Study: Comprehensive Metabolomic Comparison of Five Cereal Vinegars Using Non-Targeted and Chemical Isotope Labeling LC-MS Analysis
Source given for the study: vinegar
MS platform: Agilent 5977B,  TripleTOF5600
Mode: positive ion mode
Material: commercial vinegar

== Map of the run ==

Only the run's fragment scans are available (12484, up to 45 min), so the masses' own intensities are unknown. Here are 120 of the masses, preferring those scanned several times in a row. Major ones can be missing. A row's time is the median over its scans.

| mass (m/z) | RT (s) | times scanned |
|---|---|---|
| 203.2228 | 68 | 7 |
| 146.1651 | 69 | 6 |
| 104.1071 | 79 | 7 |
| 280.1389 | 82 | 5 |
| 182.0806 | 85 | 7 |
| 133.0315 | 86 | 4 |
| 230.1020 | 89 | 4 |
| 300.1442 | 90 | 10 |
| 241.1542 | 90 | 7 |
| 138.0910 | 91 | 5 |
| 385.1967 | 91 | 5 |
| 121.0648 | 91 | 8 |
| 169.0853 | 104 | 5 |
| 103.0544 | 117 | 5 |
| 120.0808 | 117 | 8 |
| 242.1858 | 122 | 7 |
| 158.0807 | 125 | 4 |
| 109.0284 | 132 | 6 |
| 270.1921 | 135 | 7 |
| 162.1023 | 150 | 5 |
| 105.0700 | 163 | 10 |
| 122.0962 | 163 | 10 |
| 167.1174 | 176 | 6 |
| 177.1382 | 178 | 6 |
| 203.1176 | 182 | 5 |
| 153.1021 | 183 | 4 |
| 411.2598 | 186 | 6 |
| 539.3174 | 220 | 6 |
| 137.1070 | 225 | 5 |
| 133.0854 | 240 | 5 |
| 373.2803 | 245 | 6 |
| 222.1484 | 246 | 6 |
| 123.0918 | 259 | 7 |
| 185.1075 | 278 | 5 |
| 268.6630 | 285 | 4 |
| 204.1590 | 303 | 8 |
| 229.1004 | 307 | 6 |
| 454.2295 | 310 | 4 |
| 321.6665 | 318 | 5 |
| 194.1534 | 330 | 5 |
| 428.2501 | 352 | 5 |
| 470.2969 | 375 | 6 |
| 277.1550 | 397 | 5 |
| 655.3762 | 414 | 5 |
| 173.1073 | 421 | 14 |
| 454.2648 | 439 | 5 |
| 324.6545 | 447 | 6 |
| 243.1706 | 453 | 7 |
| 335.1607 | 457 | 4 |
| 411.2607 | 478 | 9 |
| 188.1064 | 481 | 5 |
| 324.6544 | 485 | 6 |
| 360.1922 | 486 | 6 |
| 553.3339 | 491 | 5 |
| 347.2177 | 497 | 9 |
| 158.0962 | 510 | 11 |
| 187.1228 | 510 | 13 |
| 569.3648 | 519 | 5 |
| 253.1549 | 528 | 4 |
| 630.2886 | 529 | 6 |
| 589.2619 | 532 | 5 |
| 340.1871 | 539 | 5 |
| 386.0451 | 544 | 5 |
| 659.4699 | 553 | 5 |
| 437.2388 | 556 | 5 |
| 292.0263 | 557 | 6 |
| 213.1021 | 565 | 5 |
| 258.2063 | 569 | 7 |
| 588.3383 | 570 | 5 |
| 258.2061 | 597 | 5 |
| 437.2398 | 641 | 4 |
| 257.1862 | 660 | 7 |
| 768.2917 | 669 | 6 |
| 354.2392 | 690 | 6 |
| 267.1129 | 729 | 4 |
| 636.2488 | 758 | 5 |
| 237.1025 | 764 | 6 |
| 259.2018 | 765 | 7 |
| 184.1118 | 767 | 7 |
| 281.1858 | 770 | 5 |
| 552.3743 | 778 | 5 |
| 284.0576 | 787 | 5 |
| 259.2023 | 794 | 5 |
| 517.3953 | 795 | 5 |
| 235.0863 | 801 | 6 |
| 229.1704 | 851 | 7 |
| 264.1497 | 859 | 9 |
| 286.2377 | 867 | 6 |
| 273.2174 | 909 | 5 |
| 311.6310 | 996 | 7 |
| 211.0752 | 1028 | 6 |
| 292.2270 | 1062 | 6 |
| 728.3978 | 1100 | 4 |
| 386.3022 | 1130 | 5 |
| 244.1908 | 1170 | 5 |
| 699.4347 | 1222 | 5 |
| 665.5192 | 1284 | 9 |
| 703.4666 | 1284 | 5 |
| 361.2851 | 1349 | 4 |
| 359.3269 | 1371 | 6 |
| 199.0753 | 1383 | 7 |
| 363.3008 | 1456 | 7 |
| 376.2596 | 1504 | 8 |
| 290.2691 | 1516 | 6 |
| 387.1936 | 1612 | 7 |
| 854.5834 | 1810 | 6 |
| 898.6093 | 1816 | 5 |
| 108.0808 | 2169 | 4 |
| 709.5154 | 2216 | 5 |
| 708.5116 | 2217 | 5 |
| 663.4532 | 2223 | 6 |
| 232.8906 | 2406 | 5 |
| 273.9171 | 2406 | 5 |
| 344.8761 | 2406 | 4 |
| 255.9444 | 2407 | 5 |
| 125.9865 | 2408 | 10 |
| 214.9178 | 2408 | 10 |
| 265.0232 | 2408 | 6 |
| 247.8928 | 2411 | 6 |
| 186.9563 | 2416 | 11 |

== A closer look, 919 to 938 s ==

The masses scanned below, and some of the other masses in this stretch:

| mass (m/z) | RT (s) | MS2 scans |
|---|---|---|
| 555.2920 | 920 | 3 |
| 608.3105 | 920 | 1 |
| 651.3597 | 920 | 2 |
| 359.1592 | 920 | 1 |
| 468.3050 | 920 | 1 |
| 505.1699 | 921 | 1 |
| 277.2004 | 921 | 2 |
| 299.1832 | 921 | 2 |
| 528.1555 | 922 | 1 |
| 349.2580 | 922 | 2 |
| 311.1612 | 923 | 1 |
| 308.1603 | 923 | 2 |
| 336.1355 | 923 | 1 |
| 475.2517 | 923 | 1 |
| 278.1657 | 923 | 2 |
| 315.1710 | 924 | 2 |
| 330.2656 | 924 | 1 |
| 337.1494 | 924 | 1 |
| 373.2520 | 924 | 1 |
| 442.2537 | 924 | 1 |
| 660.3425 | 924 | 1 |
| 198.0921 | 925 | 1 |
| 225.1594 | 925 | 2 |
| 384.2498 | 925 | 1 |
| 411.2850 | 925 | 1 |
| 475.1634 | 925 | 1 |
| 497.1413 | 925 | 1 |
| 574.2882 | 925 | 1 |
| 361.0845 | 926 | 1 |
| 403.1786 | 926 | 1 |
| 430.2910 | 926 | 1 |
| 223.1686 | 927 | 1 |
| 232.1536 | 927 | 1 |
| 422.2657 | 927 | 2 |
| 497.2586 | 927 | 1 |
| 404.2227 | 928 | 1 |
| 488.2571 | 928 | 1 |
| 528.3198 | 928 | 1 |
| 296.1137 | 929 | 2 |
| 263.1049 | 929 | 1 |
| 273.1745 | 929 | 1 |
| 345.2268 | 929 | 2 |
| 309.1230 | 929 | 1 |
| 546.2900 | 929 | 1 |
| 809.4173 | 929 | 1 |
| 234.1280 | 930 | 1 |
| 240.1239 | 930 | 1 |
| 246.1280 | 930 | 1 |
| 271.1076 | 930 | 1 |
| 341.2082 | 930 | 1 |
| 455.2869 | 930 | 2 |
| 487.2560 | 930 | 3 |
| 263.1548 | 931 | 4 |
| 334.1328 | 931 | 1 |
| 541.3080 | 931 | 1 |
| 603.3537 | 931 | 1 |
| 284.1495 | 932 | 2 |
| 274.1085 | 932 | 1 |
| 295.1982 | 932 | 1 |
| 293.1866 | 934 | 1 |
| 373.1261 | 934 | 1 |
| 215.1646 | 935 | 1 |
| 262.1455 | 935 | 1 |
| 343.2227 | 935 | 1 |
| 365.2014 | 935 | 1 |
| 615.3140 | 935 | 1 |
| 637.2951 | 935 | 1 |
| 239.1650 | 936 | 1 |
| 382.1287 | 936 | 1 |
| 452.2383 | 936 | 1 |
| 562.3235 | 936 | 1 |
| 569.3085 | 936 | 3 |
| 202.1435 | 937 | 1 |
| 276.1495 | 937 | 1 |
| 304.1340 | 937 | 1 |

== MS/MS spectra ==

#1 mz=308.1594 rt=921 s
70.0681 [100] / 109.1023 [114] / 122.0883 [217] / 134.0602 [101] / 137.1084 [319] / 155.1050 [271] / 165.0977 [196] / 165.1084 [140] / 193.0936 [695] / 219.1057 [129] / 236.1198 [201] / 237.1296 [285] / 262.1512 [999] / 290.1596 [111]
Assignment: The ion is C15H22N3O4+. This scan alone may not settle the call.

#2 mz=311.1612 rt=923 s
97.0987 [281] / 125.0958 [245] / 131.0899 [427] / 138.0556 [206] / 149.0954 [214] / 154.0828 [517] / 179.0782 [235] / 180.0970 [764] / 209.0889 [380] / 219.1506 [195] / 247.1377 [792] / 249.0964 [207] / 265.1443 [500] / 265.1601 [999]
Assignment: Fragments with one fitting formula: 138.0556 C7H8NO2+.

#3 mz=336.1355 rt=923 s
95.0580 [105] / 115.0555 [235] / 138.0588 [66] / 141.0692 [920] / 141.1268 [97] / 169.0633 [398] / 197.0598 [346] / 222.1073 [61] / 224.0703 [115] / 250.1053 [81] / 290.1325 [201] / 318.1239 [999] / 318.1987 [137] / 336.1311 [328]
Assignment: Formula candidates: C17H23NO4P+, score 0.18. Neutral losses: H2O to 318.1239.

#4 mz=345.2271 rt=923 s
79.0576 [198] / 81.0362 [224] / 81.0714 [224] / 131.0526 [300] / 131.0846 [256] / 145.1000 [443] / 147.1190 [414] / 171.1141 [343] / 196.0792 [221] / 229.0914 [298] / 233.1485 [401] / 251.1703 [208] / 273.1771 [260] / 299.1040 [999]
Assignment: No confident match or formula.

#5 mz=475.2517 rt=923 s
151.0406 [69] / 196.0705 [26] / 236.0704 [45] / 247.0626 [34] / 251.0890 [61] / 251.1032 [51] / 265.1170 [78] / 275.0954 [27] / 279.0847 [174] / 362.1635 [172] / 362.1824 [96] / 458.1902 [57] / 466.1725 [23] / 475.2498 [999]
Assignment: Likely formula C22H36N4O6 ([M+Na]+, ion C22H36N4NaO6+). This ion alone may not settle the call. (p = 0.73).
Annotated peaks: 236.0704: C15H10NO2+ | 275.0954: C7H16N4NaO6+ | 475.2498: precursor

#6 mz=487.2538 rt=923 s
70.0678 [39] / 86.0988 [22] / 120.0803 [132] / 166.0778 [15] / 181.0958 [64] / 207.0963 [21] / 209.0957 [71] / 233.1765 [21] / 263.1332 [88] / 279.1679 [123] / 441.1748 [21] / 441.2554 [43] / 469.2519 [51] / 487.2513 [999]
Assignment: Likely formula C25H34N4O6 ([M+H]+, ion C25H35N4O6+). (p = 0.86). Class: Polypeptides. This scan alone may not settle the call.
Candidates for C25H34N4O6 [M+H]+, with the chance of each: CCC(C)C(NC(=O)C1CCC(=O)N1)C(=O)NC(Cc1ccccc1)C(=O)N1CCCC1C(=O)O (in silico), p=12% | something else, p=88%
Annotated peaks: 120.0803: C8H10N+ | 166.0778: C13H10+• | 181.0958: C9H13N2O2+ | 207.0963: C7H15N2O5+ | 209.0957: C15H13O+ | 263.1332: C9H19N4O5+ | 487.2513: precursor

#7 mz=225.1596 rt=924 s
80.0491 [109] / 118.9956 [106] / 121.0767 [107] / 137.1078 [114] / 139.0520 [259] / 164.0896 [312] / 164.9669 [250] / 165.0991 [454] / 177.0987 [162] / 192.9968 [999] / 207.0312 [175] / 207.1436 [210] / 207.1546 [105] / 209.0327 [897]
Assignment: Best ion formula, uncertain: C12H21N2O2+. This scan alone may not settle the call. Much of the strong signal is not assigned to this ion.

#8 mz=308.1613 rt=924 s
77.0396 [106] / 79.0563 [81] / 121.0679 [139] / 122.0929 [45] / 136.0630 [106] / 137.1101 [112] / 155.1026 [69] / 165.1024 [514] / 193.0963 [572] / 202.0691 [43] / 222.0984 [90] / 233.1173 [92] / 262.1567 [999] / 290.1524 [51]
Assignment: Likely formula C15H21N3O4 ([M+H]+, ion C15H22N3O4+). (p = 0.93). Class: Carboxylic acids and derivatives.
Annotated peaks: 77.0396: C6H5+ | 122.0929: C3H12N3O2+ | 136.0630: C7H8N2O+• | 165.1024: C9H13N2O+ | 193.0963: C10H13N2O2+ | 233.1173: C14H17O3+ | 262.1567: C14H20N3O2+

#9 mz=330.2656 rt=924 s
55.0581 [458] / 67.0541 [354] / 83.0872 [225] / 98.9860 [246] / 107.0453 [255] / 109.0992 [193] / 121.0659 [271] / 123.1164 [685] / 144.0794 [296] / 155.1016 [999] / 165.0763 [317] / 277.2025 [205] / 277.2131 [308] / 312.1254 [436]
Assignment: Fragments with one fitting formula: 123.1164 C9H15+, 121.0659 C8H9O+, 67.0541 C5H7+.

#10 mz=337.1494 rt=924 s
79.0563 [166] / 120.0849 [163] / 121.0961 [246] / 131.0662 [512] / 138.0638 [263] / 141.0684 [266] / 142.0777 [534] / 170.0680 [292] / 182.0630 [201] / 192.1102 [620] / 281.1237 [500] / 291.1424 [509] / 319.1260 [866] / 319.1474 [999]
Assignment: Best ion formula, uncertain: C18H22N2NaO3+. This ion alone may not settle the call.

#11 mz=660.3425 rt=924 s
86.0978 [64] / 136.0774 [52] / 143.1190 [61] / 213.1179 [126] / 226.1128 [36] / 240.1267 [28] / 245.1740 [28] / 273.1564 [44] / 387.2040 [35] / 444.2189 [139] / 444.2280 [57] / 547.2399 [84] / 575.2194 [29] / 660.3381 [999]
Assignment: Fragments with one fitting formula: 143.1190 C7H15N2O+.

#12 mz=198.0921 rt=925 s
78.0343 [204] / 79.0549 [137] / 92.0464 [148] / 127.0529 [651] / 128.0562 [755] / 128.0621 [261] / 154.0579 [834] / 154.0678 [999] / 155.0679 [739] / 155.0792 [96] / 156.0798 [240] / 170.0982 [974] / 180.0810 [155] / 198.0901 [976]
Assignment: Best ion formula, uncertain: C13H12NO+. The call may need more than this one scan.

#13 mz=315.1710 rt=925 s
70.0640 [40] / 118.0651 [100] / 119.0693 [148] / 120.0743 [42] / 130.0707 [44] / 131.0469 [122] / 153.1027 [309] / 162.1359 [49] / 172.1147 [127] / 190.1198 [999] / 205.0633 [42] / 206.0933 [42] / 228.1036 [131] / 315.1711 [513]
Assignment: Fragments with one fitting formula: 119.0693 C5H11O3+, 118.0651 C8H8N+.

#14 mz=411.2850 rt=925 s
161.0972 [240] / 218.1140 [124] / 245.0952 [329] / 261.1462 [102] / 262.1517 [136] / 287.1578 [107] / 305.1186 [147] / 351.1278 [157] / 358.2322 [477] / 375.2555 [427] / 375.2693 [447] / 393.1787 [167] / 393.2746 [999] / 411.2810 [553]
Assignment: Best ion formula, uncertain: C22H39N2O5+.

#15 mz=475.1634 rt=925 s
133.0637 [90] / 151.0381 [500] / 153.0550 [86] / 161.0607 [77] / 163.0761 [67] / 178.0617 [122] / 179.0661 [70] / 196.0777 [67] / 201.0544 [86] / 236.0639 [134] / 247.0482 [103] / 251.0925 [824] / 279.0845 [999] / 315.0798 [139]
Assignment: Best ion formula, uncertain: C24H27O10+. (p = 0.82).
Annotated peaks: 133.0637: C9H9O+ | 151.0381: C8H7O3+ | 153.0550: C8H9O3+ | 161.0607: C10H9O2+ | 163.0761: C10H11O2+ | 178.0617: C10H10O3+• | 201.0544: C12H9O3+ | 251.0925: C13H15O5+ | 279.0845: C14H15O6+

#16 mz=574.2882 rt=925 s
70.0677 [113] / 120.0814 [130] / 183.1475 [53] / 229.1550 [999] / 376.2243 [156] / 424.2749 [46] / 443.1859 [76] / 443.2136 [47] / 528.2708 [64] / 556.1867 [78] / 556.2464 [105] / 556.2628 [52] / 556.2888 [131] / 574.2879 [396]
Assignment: Likely formula C28H39N5O8 ([M+H]+, ion C28H40N5O8+). (p = 0.89).
Annotated peaks: 120.0814: C8H10N+ | 229.1550: C11H21N2O3+ | 376.2243: C20H30N3O4+ | 443.2136: C19H31N4O8+ | 574.2879: precursor

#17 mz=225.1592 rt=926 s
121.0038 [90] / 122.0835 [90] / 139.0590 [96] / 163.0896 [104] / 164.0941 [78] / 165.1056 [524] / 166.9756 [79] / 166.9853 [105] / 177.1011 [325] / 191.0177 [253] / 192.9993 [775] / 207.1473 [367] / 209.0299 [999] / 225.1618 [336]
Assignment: Likely formula C12H20N2O2 ([M+H]+, ion C12H21N2O2+). Much of the strong signal is not assigned to this ion.

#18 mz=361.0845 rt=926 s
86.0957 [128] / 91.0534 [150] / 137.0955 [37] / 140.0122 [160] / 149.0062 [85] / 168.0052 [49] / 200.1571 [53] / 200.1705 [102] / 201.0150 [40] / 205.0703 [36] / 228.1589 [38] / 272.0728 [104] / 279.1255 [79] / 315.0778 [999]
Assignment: Neutral losses: CH2O2 to 315.0778. Fragments with one fitting formula: 86.0957 C5H12N+.

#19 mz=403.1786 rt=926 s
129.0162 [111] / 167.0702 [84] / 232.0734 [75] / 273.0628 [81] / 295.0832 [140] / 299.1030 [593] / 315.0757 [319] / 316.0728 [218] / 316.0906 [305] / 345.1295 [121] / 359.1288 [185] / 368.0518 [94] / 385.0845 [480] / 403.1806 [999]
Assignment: No confident match or formula.

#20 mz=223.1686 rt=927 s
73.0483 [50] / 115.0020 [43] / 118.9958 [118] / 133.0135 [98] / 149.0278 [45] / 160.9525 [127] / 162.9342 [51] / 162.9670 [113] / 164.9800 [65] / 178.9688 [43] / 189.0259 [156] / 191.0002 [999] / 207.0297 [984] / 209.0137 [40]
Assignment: Best ion formula, uncertain: C14H23O2+. The call may need more than this one scan. Much of the strong signal is not assigned to this ion.

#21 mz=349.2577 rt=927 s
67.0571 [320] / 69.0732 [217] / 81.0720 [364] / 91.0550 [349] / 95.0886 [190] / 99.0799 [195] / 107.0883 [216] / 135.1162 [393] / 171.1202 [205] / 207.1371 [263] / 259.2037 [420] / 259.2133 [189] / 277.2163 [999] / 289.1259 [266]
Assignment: Best ion formula, uncertain: C18H37O6+.

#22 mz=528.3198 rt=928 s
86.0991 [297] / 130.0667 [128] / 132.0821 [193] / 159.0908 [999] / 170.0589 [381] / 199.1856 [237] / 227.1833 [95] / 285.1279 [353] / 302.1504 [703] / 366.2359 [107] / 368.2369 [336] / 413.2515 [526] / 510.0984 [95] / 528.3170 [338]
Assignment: Likely formula C28H41N5O5 ([M+H]+, ion C28H42N5O5+). (p = 0.95).
Annotated peaks: 159.0908: C10H11N2+ | 285.1279: C21H17O+ | 302.1504: C16H20N3O3+ | 528.3170: precursor

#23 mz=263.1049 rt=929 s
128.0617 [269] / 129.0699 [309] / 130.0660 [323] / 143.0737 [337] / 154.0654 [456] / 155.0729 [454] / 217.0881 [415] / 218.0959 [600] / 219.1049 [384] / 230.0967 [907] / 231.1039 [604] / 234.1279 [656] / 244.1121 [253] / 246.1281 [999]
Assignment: Reads as calcium adduct ion (CaC12H19N2O2+). (p = 0.55)

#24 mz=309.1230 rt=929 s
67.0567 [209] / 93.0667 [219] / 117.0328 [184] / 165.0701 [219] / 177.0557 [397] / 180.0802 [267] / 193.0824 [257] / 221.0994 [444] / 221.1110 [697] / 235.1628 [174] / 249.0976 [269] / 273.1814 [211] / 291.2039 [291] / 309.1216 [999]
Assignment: Neutral losses: C5H7NO3 to 180.0802.

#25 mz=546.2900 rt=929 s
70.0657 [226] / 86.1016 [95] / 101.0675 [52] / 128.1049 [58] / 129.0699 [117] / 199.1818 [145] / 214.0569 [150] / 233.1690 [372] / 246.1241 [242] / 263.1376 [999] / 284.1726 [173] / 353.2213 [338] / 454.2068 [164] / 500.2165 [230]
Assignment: Fragments with one fitting formula: 129.0699 C10H9+, 70.0657 C4H8N+. Possible markers: 70.0657 (proline immonium).

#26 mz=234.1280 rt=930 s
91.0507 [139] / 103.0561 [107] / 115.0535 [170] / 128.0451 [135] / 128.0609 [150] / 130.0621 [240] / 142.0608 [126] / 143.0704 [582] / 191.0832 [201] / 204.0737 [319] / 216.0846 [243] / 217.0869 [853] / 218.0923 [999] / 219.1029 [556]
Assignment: Best ion formula, uncertain: C17H16N+. The call may need more than this one scan. Much of the strong signal is not assigned to this ion.

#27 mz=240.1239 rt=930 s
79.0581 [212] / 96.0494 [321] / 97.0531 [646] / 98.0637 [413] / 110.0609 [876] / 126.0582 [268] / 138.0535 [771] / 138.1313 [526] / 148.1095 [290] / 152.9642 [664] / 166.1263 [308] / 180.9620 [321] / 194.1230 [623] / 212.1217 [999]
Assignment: Fragments with one fitting formula: 110.0609 C6H8NO+.

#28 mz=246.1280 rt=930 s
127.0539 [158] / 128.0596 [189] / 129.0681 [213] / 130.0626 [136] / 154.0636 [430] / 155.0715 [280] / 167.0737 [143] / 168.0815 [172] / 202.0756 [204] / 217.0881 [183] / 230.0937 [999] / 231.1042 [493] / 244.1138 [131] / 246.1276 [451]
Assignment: The ion is C18H16N+. This ion alone may not settle the call. Much of the strong signal is not assigned to this ion.

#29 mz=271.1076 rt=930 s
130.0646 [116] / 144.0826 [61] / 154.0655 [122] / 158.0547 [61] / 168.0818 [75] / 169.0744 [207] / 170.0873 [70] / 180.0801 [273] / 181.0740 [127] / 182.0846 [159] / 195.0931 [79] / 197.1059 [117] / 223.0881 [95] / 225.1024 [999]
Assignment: Likely formula C15H14N2O3 ([M+H]+, ion C15H15N2O3+). (p = 0.96). Class: Indoles and derivatives.
Candidates for C15H14N2O3 [M+H]+, with the chance of each: Cuscutamine, O=C(O)C1Cc2c([nH]c3ccccc23)C2CCC(=O)N12, p=33% | O=C(O)C1c2[nH]c3ccccc3c2C2CCCN1C2=O, p=6% | something else, p=61%
Annotated peaks: 130.0646: C9H8N+ | 154.0655: C11H8N+ | 168.0818: C12H10N+ | 169.0744: C8H11NO3+• | 180.0801: C13H10N+ | 181.0740: C9H11NO3+• | 182.0846: C12H10N2+• | 195.0931: C13H11N2+ | 197.1059: C13H13N2+ | 223.0881: C14H11N2O+ | 225.1024: C14H13N2O+

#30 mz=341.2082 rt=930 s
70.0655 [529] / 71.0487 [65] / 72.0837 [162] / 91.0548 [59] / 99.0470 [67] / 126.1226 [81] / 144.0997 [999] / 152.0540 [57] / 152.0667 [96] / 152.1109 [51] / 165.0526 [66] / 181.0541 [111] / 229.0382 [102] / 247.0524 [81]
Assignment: Best ion formula, uncertain: C17H29N2O5+. Much of the strong signal is not assigned to this ion.

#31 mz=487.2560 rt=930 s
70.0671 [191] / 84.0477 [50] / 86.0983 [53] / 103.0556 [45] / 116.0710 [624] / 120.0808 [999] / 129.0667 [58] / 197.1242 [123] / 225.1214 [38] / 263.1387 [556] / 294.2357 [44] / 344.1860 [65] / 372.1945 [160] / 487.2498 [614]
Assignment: Fragments with one fitting formula: 120.0808 C8H10N+, 116.0710 C5H10NO2+. Possible markers: 120.0808 (phenylalanine immonium).

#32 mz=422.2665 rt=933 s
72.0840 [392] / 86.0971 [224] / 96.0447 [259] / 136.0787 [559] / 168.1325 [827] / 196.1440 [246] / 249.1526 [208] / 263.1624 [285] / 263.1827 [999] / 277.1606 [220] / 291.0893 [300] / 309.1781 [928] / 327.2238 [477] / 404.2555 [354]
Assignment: Neutral losses: H2O to 404.2555. Fragments with one fitting formula: 86.0971 C5H12N+. Possible markers: 86.0971 (leucine or isoleucine immonium).

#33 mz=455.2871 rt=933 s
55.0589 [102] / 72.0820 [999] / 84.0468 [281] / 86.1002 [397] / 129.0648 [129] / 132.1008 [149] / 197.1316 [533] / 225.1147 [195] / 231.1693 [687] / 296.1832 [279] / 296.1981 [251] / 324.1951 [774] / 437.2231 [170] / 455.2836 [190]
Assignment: Likely formula C22H38N4O6 ([M+H]+, ion C22H39N4O6+). (p = 0.86).
Annotated peaks: 72.0820: C4H10N+ | 129.0648: C5H9N2O2+ | 197.1316: C15H17+ | 231.1693: C11H23N2O3+ | 296.1832: C11H26N3O6+ | 296.1981: C15H26N3O3+ | 324.1951: C21H26NO2+ | 455.2836: precursor

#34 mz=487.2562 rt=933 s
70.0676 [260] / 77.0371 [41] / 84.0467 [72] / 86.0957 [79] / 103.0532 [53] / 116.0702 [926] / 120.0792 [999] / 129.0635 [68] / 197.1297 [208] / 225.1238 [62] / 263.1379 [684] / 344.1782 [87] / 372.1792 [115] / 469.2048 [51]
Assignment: Fragments with one fitting formula: 116.0702 C5H10NO2+, 86.0957 C5H12N+.

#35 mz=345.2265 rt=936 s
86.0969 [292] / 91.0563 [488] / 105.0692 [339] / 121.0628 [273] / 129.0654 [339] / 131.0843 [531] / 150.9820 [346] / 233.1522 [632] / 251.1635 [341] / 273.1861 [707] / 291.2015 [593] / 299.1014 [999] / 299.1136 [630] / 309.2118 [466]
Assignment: Fragments with one fitting formula: 129.0654 C5H9N2O2+, 86.0969 C5H12N+. Possible markers: 86.0969 (leucine or isoleucine immonium).

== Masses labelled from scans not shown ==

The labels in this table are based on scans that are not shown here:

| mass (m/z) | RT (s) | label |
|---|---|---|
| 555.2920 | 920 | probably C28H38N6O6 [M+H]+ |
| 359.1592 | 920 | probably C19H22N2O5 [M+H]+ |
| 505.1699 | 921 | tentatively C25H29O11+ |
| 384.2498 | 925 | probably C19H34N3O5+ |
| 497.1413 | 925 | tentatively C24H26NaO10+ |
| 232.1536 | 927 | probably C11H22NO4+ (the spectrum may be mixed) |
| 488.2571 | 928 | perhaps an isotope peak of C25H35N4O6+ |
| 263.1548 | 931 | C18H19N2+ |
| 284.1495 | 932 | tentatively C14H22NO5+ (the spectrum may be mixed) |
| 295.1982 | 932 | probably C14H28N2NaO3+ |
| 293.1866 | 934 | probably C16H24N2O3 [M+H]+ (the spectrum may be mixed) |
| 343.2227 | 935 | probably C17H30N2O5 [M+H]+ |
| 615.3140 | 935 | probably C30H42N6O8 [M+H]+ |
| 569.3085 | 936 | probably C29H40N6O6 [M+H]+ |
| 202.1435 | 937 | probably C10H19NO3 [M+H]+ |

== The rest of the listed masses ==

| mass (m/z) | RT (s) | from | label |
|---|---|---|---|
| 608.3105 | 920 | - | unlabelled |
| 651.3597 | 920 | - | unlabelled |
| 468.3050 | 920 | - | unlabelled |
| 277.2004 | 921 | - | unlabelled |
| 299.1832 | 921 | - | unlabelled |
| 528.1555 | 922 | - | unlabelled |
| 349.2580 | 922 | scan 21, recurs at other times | tentatively C18H37O6+ (perhaps background, or a peak's tail) |
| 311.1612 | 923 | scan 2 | unlabelled |
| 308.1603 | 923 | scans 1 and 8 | probably C15H21N3O4 [M+H]+ |
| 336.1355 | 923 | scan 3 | unlabelled |
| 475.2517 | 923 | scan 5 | probably C22H36N4O6 [M+Na]+ |
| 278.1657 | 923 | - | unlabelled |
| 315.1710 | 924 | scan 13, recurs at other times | unlabelled (perhaps background, or a peak's tail) |
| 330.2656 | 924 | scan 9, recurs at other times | unlabelled (perhaps background, or a peak's tail) |
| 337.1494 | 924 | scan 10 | tentatively C18H22N2NaO3+ |
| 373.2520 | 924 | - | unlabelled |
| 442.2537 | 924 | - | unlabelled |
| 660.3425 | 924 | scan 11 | unlabelled |
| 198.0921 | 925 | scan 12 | tentatively C13H12NO+ |
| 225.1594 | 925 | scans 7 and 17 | probably C12H20N2O2 [M+H]+ (the spectrum may be mixed) |
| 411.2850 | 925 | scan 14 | tentatively C22H39N2O5+ |
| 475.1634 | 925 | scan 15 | tentatively C24H27O10+ |
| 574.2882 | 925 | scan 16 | probably C28H39N5O8 [M+H]+ |
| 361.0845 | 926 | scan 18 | unlabelled |
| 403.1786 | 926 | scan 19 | unlabelled |
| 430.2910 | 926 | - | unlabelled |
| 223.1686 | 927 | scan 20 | tentatively C14H23O2+ (the spectrum may be mixed) |
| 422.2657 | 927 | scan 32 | unlabelled |
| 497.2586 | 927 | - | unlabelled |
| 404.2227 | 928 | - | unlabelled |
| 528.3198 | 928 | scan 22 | probably C28H41N5O5 [M+H]+ |
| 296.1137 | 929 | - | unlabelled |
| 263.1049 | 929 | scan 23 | probably a calcium adduct ion |
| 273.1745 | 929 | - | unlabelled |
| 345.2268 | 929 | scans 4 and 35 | unlabelled |
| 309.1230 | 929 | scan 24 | unlabelled |
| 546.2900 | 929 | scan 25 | unlabelled |
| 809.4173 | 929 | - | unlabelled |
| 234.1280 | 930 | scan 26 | tentatively C17H16N+ (the spectrum may be mixed) |
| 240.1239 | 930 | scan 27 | unlabelled |
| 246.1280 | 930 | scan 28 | probably C18H16N+ (the spectrum may be mixed) |
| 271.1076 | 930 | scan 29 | probably C15H14N2O3 [M+H]+ |
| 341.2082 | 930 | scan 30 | tentatively C17H29N2O5+ (the spectrum may be mixed) |
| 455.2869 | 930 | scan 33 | probably C22H38N4O6 [M+H]+ |
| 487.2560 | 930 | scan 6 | probably C25H34N4O6 [M+H]+ |
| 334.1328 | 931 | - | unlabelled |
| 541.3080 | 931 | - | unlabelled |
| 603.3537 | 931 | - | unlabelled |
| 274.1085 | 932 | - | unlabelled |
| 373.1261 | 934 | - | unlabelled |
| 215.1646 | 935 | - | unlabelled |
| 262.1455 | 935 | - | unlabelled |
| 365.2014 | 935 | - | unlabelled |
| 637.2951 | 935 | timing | probably [M+Na]+ of the molecule that gives 615.3140 (C30H42N6O8) |
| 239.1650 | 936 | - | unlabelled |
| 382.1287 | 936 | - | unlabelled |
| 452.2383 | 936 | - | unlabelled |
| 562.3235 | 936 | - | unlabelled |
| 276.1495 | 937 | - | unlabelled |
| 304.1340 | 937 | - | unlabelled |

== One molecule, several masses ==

- At 935 s, 2 masses probably come from one molecule, C30H42N6O8: 615.3140 [M+H]+ and 637.2951 [M+Na]+.